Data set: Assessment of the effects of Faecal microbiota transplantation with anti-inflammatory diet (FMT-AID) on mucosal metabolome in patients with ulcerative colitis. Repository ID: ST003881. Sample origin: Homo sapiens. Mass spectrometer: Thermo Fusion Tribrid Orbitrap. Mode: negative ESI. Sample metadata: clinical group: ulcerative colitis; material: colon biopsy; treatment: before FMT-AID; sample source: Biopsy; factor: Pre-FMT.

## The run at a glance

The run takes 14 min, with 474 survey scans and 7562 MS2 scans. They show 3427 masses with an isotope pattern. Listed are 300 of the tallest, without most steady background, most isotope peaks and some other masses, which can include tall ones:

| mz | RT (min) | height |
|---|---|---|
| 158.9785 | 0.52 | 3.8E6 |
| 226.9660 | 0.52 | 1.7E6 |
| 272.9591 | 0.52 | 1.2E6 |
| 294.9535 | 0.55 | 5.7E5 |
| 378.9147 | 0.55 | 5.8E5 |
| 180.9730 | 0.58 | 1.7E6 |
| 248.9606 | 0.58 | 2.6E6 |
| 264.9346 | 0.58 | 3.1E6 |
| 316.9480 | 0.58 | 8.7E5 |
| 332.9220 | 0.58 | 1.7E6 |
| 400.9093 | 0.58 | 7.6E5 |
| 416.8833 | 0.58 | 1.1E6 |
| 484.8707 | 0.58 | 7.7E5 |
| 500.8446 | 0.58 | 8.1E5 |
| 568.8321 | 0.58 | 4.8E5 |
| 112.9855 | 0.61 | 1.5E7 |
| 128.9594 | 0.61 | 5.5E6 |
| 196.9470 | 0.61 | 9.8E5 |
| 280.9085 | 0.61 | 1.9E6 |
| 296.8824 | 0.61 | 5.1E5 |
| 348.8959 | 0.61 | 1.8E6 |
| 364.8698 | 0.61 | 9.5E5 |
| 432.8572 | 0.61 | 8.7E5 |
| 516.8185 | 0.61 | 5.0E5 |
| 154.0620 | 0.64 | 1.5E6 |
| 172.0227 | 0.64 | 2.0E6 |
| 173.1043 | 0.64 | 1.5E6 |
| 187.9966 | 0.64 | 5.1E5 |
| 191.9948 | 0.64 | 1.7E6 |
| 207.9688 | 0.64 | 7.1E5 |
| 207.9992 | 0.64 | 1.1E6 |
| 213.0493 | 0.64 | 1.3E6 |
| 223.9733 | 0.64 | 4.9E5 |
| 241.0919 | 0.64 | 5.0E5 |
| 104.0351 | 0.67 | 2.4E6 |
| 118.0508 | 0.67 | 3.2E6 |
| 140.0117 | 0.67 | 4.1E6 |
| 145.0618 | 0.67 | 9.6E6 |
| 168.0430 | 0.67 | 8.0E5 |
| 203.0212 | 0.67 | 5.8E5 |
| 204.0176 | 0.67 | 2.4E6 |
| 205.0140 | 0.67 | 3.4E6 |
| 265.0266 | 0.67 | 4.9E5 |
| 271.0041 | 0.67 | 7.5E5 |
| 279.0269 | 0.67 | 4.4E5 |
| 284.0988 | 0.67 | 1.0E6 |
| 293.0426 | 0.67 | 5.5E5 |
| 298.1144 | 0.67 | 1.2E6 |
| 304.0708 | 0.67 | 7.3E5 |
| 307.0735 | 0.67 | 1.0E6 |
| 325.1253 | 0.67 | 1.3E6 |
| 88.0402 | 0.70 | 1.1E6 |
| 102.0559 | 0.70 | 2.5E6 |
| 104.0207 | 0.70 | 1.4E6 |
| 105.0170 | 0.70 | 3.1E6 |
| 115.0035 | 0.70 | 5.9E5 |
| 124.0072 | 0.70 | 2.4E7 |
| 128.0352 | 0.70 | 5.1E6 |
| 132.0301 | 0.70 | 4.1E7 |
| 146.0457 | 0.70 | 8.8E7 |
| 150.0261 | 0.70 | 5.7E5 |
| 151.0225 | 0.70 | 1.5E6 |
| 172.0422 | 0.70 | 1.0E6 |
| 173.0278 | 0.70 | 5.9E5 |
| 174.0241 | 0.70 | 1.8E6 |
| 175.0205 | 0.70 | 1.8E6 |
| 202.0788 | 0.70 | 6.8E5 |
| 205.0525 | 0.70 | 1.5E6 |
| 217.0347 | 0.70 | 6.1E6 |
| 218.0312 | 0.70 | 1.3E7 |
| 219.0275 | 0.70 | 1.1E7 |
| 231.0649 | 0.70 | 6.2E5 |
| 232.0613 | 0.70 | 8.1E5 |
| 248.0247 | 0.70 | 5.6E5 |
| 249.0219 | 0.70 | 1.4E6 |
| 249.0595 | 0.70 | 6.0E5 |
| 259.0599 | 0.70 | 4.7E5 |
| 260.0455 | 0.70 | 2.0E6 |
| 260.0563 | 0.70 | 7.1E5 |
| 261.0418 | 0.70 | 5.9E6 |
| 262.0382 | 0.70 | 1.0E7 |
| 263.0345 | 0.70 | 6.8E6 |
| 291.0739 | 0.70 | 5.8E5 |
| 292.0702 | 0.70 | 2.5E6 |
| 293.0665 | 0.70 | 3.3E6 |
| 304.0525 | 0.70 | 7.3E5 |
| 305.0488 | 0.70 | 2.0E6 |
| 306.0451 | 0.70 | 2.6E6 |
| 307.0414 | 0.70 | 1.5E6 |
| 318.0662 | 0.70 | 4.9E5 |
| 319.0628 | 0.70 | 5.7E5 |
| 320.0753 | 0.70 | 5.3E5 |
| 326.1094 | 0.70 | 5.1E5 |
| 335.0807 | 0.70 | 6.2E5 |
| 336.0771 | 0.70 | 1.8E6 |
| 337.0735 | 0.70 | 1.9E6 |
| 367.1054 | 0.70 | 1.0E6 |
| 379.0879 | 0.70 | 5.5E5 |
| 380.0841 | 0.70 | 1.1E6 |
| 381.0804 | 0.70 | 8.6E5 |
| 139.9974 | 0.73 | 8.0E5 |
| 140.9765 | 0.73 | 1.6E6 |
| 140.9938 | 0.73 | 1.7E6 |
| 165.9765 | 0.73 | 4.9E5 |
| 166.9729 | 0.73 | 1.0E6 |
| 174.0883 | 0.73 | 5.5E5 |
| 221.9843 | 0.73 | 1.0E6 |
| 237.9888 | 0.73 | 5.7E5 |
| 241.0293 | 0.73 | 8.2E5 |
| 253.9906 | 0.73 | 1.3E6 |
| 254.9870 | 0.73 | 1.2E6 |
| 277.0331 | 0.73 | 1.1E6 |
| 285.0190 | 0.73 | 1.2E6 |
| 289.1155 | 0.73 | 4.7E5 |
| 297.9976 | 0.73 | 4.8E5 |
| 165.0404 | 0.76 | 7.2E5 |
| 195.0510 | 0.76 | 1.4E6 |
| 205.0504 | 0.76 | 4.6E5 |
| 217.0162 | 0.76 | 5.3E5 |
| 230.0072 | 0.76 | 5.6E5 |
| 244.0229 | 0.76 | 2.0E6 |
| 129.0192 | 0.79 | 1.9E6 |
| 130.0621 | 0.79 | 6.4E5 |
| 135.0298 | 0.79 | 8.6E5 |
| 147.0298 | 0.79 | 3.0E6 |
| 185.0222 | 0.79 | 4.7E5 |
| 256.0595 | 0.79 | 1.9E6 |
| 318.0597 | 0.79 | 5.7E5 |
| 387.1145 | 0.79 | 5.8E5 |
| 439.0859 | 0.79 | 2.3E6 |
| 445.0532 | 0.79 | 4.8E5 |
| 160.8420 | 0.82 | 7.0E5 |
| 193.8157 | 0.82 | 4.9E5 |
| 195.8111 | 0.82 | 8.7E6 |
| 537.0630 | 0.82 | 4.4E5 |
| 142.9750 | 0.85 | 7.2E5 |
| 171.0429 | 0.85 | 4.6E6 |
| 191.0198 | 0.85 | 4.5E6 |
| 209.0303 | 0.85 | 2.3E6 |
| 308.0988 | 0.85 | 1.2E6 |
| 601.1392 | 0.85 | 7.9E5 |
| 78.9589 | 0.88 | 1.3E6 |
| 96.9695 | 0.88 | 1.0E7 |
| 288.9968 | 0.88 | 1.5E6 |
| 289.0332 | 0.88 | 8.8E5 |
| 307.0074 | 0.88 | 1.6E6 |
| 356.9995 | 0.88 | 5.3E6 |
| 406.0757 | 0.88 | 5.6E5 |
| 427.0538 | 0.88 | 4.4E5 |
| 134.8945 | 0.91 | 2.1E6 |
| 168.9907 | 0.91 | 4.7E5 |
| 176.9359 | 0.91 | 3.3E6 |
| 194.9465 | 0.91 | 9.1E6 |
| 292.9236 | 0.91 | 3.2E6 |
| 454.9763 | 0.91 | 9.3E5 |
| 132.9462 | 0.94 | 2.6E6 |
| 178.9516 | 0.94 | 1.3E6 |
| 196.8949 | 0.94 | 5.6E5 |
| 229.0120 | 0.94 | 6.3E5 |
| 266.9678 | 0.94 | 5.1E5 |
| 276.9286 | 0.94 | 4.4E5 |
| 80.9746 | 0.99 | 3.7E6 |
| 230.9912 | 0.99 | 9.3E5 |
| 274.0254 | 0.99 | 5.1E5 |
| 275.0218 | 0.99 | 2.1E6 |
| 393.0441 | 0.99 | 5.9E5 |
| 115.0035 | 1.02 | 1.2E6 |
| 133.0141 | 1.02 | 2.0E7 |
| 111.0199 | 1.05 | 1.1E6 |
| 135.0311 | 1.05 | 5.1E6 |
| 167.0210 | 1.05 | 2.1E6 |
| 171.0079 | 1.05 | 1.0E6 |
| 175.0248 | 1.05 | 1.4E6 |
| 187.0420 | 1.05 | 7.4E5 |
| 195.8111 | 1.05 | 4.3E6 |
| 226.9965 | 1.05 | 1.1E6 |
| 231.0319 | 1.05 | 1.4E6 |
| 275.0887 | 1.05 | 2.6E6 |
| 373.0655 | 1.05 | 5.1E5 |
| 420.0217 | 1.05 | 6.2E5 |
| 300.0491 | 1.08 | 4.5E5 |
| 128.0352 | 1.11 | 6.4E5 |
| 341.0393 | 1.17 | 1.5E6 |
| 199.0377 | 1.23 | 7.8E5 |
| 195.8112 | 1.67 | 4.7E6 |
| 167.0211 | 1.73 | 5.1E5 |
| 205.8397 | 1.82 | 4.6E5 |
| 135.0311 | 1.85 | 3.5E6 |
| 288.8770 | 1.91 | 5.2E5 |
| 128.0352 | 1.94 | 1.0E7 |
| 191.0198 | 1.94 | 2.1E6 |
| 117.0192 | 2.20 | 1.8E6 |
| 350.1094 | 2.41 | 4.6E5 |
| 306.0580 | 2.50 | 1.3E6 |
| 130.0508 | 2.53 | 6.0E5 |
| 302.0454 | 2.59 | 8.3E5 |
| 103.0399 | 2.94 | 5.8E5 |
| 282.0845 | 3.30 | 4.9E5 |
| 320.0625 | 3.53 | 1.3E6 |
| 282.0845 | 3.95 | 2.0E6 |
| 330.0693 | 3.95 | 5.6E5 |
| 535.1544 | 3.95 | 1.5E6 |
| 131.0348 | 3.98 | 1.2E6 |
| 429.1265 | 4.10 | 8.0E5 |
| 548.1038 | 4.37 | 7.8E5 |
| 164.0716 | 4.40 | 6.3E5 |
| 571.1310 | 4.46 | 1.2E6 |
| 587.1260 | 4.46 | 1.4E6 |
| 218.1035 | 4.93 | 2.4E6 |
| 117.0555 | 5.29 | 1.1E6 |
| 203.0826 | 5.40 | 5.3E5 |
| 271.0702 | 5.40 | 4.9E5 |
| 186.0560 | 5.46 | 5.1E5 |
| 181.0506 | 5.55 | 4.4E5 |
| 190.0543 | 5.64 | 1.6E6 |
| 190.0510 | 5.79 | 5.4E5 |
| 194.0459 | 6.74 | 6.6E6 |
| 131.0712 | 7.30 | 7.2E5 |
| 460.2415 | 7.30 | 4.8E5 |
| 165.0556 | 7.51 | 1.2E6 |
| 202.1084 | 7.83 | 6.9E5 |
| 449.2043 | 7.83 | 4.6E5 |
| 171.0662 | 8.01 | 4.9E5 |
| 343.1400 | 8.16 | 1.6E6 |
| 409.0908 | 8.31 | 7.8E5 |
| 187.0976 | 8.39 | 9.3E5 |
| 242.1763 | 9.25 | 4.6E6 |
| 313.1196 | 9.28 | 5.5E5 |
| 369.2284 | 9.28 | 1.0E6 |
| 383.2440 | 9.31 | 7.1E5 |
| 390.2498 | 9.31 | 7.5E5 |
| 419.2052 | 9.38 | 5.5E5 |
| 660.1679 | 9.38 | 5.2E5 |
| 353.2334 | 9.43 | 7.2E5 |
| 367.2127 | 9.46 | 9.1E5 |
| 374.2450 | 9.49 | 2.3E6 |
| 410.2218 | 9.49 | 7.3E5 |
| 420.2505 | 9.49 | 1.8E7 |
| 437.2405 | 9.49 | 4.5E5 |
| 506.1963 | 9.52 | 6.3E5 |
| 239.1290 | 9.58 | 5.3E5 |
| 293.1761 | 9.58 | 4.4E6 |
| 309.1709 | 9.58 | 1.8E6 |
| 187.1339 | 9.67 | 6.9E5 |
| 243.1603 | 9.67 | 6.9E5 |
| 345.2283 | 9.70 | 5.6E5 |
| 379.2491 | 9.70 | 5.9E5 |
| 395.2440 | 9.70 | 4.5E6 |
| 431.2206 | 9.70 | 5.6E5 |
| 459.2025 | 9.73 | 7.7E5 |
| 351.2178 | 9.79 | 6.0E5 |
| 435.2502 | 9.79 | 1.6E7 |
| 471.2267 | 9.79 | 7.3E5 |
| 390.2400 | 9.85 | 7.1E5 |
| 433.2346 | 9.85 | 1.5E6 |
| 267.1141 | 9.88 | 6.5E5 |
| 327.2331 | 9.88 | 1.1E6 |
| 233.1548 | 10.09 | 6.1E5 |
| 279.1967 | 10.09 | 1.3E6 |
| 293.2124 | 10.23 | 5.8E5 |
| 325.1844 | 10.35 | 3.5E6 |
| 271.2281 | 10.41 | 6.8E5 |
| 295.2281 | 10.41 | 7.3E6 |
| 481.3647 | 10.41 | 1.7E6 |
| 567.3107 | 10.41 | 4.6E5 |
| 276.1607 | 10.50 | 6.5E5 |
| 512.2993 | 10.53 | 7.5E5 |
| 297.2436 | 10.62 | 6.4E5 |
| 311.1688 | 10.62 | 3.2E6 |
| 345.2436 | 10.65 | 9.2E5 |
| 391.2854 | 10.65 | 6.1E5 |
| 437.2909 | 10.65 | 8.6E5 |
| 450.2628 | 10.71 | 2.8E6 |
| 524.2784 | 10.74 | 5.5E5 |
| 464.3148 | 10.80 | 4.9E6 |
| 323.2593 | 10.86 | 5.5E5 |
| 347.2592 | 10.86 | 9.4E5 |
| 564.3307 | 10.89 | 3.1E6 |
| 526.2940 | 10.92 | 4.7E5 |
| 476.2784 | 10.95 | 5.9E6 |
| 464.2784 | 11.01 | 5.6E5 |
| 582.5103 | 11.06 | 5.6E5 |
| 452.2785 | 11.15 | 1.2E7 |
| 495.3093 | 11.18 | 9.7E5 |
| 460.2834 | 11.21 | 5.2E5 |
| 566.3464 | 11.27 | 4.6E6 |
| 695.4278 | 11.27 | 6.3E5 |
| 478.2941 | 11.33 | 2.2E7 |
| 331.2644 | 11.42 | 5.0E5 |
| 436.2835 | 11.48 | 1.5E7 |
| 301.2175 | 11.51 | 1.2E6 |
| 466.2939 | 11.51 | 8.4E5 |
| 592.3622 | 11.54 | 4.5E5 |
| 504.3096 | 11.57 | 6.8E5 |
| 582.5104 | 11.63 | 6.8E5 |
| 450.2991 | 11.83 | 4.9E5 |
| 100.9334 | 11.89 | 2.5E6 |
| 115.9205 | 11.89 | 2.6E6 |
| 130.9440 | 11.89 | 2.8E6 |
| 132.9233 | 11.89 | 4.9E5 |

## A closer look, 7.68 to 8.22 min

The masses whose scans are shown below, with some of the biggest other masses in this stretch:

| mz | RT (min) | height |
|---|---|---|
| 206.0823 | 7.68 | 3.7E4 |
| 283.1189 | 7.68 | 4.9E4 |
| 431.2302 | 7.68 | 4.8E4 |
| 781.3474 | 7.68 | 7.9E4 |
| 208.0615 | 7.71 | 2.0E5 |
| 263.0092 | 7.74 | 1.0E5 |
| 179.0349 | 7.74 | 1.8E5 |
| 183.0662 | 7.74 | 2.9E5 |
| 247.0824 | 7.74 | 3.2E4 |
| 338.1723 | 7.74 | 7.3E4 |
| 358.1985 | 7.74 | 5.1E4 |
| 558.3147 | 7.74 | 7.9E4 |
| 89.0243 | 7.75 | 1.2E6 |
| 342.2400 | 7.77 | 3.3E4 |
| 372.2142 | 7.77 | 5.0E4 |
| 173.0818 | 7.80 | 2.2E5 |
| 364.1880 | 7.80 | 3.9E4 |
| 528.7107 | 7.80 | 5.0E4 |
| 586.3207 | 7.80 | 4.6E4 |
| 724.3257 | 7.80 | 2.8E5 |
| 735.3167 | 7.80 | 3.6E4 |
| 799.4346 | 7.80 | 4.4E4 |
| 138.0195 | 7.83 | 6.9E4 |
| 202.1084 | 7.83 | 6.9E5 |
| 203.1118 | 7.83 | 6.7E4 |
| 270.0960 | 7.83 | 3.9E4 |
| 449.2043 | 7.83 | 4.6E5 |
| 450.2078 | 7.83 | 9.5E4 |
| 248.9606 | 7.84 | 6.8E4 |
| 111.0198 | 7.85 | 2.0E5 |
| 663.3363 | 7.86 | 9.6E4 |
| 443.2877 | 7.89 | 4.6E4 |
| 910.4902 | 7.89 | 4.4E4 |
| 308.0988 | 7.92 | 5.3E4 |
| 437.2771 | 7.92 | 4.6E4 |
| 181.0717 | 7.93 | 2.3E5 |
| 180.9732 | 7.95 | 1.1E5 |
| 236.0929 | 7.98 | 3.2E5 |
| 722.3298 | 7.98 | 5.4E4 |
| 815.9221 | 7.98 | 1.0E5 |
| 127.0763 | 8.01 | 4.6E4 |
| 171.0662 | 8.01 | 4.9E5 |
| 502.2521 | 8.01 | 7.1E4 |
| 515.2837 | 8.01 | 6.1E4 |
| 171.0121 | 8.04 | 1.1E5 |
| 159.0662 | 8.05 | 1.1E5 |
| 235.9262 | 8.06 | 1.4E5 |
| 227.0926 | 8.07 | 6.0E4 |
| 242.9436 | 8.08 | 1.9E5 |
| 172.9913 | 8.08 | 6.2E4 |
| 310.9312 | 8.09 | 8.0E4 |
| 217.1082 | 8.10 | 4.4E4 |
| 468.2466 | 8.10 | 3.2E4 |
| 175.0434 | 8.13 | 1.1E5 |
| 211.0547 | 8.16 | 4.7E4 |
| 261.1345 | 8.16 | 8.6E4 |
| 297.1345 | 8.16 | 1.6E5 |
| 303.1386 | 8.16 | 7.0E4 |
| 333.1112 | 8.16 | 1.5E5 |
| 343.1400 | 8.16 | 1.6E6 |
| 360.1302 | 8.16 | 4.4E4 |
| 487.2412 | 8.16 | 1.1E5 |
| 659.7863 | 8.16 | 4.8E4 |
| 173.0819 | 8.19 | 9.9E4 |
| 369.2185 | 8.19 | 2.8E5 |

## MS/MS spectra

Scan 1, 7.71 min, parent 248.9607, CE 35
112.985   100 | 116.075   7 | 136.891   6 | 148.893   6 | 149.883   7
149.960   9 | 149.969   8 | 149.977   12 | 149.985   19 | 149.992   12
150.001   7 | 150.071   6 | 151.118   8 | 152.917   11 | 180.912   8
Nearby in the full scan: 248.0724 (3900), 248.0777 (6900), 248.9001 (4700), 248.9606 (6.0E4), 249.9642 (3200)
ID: Likely inorganic or metal-containing ion. (p = 0.80)

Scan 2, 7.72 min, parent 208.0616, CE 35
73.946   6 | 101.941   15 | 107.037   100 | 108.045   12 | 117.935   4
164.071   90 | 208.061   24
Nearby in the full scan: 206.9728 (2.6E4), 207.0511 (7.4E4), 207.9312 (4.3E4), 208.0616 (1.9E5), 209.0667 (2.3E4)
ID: Tentatively 2-hydroxy-5-(propanoylamino)benzoic acid, CCC(=O)Nc1ccc(O)c(C(=O)O)c1 (C10H11NO4, [M-H]-). (p = 0.67). Class: Benzene and substituted derivatives.
Candidates for C10H11NO4 [M-H]-, with the chance of each: 2-hydroxy-5-(propanoylamino)benzoic acid, CCC(=O)Nc1ccc(O)c(C(=O)O)c1 0.67; something else 0.33
Assigned peaks: 208.061 C10H10NO4- (precursor); 164.071 C9H10NO2-; 108.045 C6H6NO-; 107.037 C6H5NO-•

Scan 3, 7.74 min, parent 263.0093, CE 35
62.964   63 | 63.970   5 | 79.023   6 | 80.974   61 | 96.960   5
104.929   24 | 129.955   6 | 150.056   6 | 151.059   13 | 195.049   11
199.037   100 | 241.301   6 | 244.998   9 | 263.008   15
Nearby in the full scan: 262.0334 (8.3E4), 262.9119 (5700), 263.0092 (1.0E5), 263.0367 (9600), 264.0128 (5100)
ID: Ion formula probably C5H13O8P2-.

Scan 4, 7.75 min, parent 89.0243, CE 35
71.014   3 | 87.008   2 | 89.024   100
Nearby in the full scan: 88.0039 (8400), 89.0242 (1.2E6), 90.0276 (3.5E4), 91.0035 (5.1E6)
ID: Tentatively Lactic acid, CC(O)C(=O)O (C3H6O3, [M-H]-). A better scan would help confirm this. (p = 0.67).
Candidates for C3H6O3 [M-H]-, with the chance of each: Lactic acid, CC(O)C(=O)O 0.67; Dihydroxyacetone, O=C(CO)CO 0.07; something else 0.26
Assigned peaks: 89.024 C3H5O3- (precursor); 71.014 C3H3O2-

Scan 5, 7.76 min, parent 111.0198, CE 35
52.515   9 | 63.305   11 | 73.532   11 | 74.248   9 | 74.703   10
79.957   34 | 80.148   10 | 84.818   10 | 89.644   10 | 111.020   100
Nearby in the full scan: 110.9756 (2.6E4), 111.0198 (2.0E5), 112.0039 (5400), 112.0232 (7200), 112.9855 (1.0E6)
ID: Ion formula probably C4H3N2O2-. A better scan would help confirm this.

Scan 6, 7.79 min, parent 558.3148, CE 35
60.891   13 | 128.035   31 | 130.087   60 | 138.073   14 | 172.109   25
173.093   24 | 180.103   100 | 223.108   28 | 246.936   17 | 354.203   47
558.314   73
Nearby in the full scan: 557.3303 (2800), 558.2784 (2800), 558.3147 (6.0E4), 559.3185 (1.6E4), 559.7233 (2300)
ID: No formula scored well. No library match.

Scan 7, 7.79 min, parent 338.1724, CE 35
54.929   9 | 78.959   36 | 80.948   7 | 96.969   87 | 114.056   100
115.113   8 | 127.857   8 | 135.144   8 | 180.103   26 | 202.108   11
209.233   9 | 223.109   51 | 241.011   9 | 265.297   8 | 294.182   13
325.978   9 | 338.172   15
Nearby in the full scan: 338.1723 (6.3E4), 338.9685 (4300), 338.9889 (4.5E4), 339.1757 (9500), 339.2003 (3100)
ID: Ion formula probably C16H24N3O5-. (p = 0.78).
Assigned peaks: 338.172 C16H24N3O5- (precursor); 294.182 C15H24N3O3-; 223.109 C11H15N2O3-; 202.108 C9H16NO4-; 180.103 C10H14NO2-; 115.113 C7H15O-; 114.056 C5H8NO2-

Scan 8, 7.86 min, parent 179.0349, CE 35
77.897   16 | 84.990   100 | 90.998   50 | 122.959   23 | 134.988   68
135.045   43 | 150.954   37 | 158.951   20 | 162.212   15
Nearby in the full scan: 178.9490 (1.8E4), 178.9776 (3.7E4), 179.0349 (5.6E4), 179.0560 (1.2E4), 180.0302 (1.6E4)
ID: Likely formula C9H8O4 ([M-H]-, ion C9H7O4-). Much of the strong signal is not assigned to this ion. The spectrum may be mixed.

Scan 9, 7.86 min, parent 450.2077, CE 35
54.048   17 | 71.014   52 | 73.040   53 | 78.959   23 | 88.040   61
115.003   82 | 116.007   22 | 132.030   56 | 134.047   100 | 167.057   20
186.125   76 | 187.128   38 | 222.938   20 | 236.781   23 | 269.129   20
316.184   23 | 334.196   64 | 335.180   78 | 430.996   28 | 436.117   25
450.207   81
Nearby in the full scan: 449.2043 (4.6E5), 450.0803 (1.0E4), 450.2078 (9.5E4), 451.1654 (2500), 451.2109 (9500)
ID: Ion formula C21H29N4O7-; adduct and structure open. What was isolated is the M+1 isotope of that ion.

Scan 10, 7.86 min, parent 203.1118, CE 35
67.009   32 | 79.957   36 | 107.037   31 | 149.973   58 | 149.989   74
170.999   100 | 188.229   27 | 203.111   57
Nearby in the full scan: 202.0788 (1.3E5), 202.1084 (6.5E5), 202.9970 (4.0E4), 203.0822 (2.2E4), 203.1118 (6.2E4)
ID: Ion formula probably C10H19O2S-. A better scan would help confirm this. Much of the strong signal is not assigned to this ion. The spectrum may be mixed.

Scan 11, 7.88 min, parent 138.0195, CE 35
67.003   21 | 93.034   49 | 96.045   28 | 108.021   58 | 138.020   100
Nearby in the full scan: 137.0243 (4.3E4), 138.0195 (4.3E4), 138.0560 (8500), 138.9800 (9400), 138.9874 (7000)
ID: Ion formula probably C6H4NO3-.

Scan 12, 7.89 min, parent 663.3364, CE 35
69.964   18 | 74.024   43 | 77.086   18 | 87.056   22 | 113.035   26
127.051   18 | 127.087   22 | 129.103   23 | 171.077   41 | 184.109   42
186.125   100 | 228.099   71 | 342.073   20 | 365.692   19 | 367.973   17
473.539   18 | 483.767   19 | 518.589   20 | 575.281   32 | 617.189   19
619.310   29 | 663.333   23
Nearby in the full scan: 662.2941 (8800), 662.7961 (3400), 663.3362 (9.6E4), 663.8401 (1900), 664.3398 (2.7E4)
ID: No formula scored well. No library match.

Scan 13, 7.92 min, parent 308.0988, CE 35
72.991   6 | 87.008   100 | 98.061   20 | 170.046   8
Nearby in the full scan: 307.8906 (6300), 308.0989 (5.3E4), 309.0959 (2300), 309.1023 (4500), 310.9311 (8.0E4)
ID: Tentatively N-acetylneuraminate, CC(=O)NC1C(O)CC(O)(C(=O)O)OC1C(O)C(O)CO (C11H19NO9, [M-H]-). (p = 0.53).
Candidates for C11H19NO9 [M-H]-, with the chance of each: N-acetylneuraminate, CC(=O)NC1C(O)CC(O)(C(=O)O)OC1C(O)C(O)CO 0.53; Aceneuramic acid, CC(=O)NC(C(O)CC(=O)C(=O)O)C(O)C(O)C(O)CO 0.08; something else 0.39
Assigned peaks: 170.046 C7H8NO4-; 98.061 C5H8NO-; 87.008 C3H3O3-

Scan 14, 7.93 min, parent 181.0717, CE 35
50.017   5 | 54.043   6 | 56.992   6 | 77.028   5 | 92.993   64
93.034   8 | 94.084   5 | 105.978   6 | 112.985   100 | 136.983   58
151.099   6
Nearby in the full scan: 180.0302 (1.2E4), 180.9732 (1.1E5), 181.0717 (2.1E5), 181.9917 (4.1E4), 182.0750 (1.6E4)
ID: Ion formula probably C6H13O6-. Much of the strong signal is not assigned to this ion.

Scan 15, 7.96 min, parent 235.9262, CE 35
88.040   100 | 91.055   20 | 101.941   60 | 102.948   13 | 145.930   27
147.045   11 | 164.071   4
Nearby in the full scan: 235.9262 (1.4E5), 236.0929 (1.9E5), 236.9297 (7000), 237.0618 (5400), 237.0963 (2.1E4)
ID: Likely inorganic or metal-containing ion. (p = 0.80) The spectrum may be mixed.

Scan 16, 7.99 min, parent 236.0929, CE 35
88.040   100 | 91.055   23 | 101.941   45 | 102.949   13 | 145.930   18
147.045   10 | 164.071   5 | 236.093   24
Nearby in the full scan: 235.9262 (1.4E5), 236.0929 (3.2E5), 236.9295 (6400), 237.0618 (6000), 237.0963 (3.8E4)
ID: Likely formula C12H15NO4 ([M-H]-, ion C12H14NO4-). (p = 0.89). Class: Carboxylic acids and derivatives. A better scan would help confirm this.
Candidates for C12H15NO4 [M-H]-, with the chance of each: 1-carboxyethylphenylalanine, CC(NC(Cc1ccccc1)C(=O)O)C(=O)O 0.09; 2-[(2-methoxyacetyl)amino]-3-phenylpropanoic acid, COCC(=O)NC(Cc1ccccc1)C(=O)O 0.08; N-lactoyl-phenylalanine, CC(O)C(=O)NC(Cc1ccccc1)C(=O)O 0.07; something else 0.76
Assigned peaks: 236.093 C12H14NO4- (precursor); 164.071 C9H10NO2-; 147.045 C9H7O2-; 91.055 C7H7-; 88.040 C3H6NO2-

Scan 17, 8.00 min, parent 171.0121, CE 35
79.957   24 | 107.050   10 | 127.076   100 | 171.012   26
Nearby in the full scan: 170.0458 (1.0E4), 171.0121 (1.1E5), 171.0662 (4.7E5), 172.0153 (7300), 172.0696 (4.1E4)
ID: Ion formula C7H7O3S-; adduct and structure open. Much of the strong signal is not assigned to this ion. The spectrum may be mixed.

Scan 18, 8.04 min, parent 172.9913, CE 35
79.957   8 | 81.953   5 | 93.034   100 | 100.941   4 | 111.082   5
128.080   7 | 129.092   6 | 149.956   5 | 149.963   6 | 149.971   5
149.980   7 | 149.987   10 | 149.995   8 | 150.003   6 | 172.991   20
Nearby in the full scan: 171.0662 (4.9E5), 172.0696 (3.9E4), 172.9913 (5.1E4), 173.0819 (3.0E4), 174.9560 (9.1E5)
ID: Tentatively Phenylsulfate, O=S(=O)(O)Oc1ccccc1 (C6H6O4S, [M-H]-). (p = 0.66) The spectrum may be mixed.
Candidates for C6H6O4S [M-H]-, with the chance of each: Phenylsulfate, O=S(=O)(O)Oc1ccccc1 0.66; something else 0.34
Assigned peaks: 172.991 C6H5O4S- (precursor); 93.034 C6H5O-

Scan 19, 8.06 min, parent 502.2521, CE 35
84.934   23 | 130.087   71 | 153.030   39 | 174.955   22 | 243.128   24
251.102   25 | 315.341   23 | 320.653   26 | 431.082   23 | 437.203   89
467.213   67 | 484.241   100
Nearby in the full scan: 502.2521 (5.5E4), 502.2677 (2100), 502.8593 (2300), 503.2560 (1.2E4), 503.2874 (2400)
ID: Likely formula C21H37N5O9 ([M-H]-, ion C21H36N5O9-). A better scan would help confirm this. (p = 0.92).
Assigned peaks: 484.241 C21H34N5O8-; 467.213 C21H31N4O8-; 437.203 C20H29N4O7-; 251.102 C10H13N5O3-•; 153.030 C6H5N2O3-; 130.087 C6H12NO2-

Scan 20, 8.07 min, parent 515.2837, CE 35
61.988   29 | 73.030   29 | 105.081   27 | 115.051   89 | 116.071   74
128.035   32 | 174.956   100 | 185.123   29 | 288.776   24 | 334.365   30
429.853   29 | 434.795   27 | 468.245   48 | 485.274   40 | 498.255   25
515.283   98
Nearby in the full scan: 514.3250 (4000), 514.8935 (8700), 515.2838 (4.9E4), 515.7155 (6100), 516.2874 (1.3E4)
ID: Ion formula C22H39N6O8-; adduct and structure open. A better scan would help confirm this. (p = 0.97).
Assigned peaks: 515.283 C22H39N6O8- (precursor); 498.255 C22H36N5O8-; 468.245 C21H34N5O7-; 128.035 C5H6NO3-; 116.071 C5H10NO2-; 115.051 C4H7N2O2-; 73.030 C3H5O2-

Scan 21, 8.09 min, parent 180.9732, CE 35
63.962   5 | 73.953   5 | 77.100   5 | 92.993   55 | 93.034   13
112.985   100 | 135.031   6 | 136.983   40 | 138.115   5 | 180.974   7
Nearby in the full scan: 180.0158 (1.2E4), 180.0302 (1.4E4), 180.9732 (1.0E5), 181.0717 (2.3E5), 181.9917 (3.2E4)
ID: Likely inorganic or metal-containing ion. (p = 0.80) The spectrum may be mixed.

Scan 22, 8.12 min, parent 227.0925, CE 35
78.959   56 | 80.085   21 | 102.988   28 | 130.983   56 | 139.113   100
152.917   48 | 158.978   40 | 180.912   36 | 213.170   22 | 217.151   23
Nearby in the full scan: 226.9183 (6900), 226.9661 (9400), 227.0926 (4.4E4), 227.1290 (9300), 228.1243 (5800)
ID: Likely formula C11H16O5 ([M-H]-, ion C11H15O5-). Much of the strong signal is not assigned to this ion.

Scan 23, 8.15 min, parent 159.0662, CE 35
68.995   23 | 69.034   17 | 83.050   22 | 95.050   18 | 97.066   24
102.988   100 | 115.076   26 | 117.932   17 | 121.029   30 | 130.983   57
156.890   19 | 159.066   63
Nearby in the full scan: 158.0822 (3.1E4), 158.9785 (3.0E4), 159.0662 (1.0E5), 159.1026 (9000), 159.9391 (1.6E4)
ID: Ion formula probably C7H11O4-. Much of the strong signal is not assigned to this ion.

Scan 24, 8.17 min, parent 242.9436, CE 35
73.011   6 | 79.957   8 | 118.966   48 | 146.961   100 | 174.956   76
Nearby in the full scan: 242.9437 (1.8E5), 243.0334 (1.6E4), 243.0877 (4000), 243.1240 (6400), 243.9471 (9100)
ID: Likely inorganic or metal-containing ion. (p = 0.80)

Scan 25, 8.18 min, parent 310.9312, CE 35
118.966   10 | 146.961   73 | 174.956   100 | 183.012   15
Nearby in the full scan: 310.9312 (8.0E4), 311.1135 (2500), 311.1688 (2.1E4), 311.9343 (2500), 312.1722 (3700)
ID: Likely inorganic or metal-containing ion. (p = 0.80)

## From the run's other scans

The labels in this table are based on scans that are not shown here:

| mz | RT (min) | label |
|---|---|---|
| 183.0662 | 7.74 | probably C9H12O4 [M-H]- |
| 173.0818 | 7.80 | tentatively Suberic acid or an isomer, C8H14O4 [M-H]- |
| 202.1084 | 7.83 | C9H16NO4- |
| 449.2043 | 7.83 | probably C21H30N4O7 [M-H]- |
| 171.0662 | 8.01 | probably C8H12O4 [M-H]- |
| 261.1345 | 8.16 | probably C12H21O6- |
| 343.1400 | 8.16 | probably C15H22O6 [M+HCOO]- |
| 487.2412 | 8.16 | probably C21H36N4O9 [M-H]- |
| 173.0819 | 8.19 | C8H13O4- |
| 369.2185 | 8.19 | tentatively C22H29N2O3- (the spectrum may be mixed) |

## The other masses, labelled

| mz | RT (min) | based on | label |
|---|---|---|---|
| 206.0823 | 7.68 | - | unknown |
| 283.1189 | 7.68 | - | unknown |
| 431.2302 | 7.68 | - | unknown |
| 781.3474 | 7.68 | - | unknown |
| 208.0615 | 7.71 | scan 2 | tentatively 2-hydroxy-5-(propanoylamino)benzoic acid, C10H11NO4 [M-H]- |
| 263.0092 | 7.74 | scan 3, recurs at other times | tentatively C5H13O8P2- (perhaps background, or a peak's tail) |
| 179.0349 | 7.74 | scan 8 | probably C9H8O4 [M-H]- (the spectrum may be mixed) |
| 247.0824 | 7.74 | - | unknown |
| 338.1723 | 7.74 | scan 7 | tentatively C16H24N3O5- |
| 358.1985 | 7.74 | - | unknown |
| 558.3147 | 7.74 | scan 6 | unknown |
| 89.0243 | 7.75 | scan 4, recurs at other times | tentatively Lactic acid, C3H6O3 [M-H]- (perhaps background, or a peak's tail) |
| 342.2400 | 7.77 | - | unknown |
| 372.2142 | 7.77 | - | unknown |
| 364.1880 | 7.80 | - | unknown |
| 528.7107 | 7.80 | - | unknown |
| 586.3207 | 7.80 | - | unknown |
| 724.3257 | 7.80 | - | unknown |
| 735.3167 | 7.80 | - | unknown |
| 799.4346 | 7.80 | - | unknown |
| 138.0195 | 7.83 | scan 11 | tentatively C6H4NO3- |
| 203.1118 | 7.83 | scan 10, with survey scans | probably an isotope peak of 202.1084, and not the ion that its scan alone suggests |
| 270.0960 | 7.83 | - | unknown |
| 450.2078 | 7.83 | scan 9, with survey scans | probably an isotope peak of 449.2043 |
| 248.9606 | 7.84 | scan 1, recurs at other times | probably an inorganic or metal-containing ion (perhaps background, or a peak's tail) |
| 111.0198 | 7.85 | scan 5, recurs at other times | tentatively C4H3N2O2- (perhaps background, or a peak's tail) |
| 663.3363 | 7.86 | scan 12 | unknown |
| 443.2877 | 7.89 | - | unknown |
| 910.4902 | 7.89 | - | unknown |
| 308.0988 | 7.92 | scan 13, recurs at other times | tentatively N-acetylneuraminate, C11H19NO9 [M-H]- (perhaps background, or a peak's tail) |
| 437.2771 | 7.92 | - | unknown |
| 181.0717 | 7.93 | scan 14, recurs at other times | tentatively C6H13O6- (the spectrum may be mixed) (perhaps background, or a peak's tail) |
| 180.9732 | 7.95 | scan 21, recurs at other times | probably an inorganic or metal-containing ion (perhaps background, or a peak's tail) |
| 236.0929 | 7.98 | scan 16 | probably C12H15NO4 [M-H]- |
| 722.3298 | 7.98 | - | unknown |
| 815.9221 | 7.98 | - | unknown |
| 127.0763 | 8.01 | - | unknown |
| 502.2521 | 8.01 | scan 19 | probably C21H37N5O9 [M-H]- |
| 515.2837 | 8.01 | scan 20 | probably C22H39N6O8- |
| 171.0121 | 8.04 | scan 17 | probably C7H7O3S- (the spectrum may be mixed) |
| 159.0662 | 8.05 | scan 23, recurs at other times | tentatively C7H11O4- (the spectrum may be mixed) (perhaps background, or a peak's tail) |
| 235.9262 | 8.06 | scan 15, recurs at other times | probably an inorganic or metal-containing ion (perhaps background, or a peak's tail) |
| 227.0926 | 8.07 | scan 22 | probably C11H16O5 [M-H]- (the spectrum may be mixed) |
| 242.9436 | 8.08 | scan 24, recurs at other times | probably an inorganic or metal-containing ion (perhaps background, or a peak's tail) |
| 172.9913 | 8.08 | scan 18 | tentatively Phenylsulfate, C6H6O4S [M-H]- (the spectrum may be mixed) |
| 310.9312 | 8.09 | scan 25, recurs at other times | probably an inorganic or metal-containing ion (perhaps background, or a peak's tail) |
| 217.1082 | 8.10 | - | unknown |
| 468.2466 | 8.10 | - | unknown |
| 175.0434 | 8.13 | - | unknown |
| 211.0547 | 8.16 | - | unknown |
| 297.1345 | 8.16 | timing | probably [M-H]- of the molecule that gives 343.1400 (C15H22O6) |
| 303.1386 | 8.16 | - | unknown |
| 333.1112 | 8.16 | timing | probably [M+Cl]- of the molecule that gives 343.1400 (C15H22O6) |
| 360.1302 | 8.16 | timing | probably [M+NO3]- of the molecule that gives 343.1400 (C15H22O6) |
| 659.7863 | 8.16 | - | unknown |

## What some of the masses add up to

- At 8.16 min, 4 masses probably come from one molecule, C15H22O6: 343.1400 [M+HCOO]-, 297.1345 [M-H]-, 333.1112 [M+Cl]- and 360.1302 [M+NO3]-.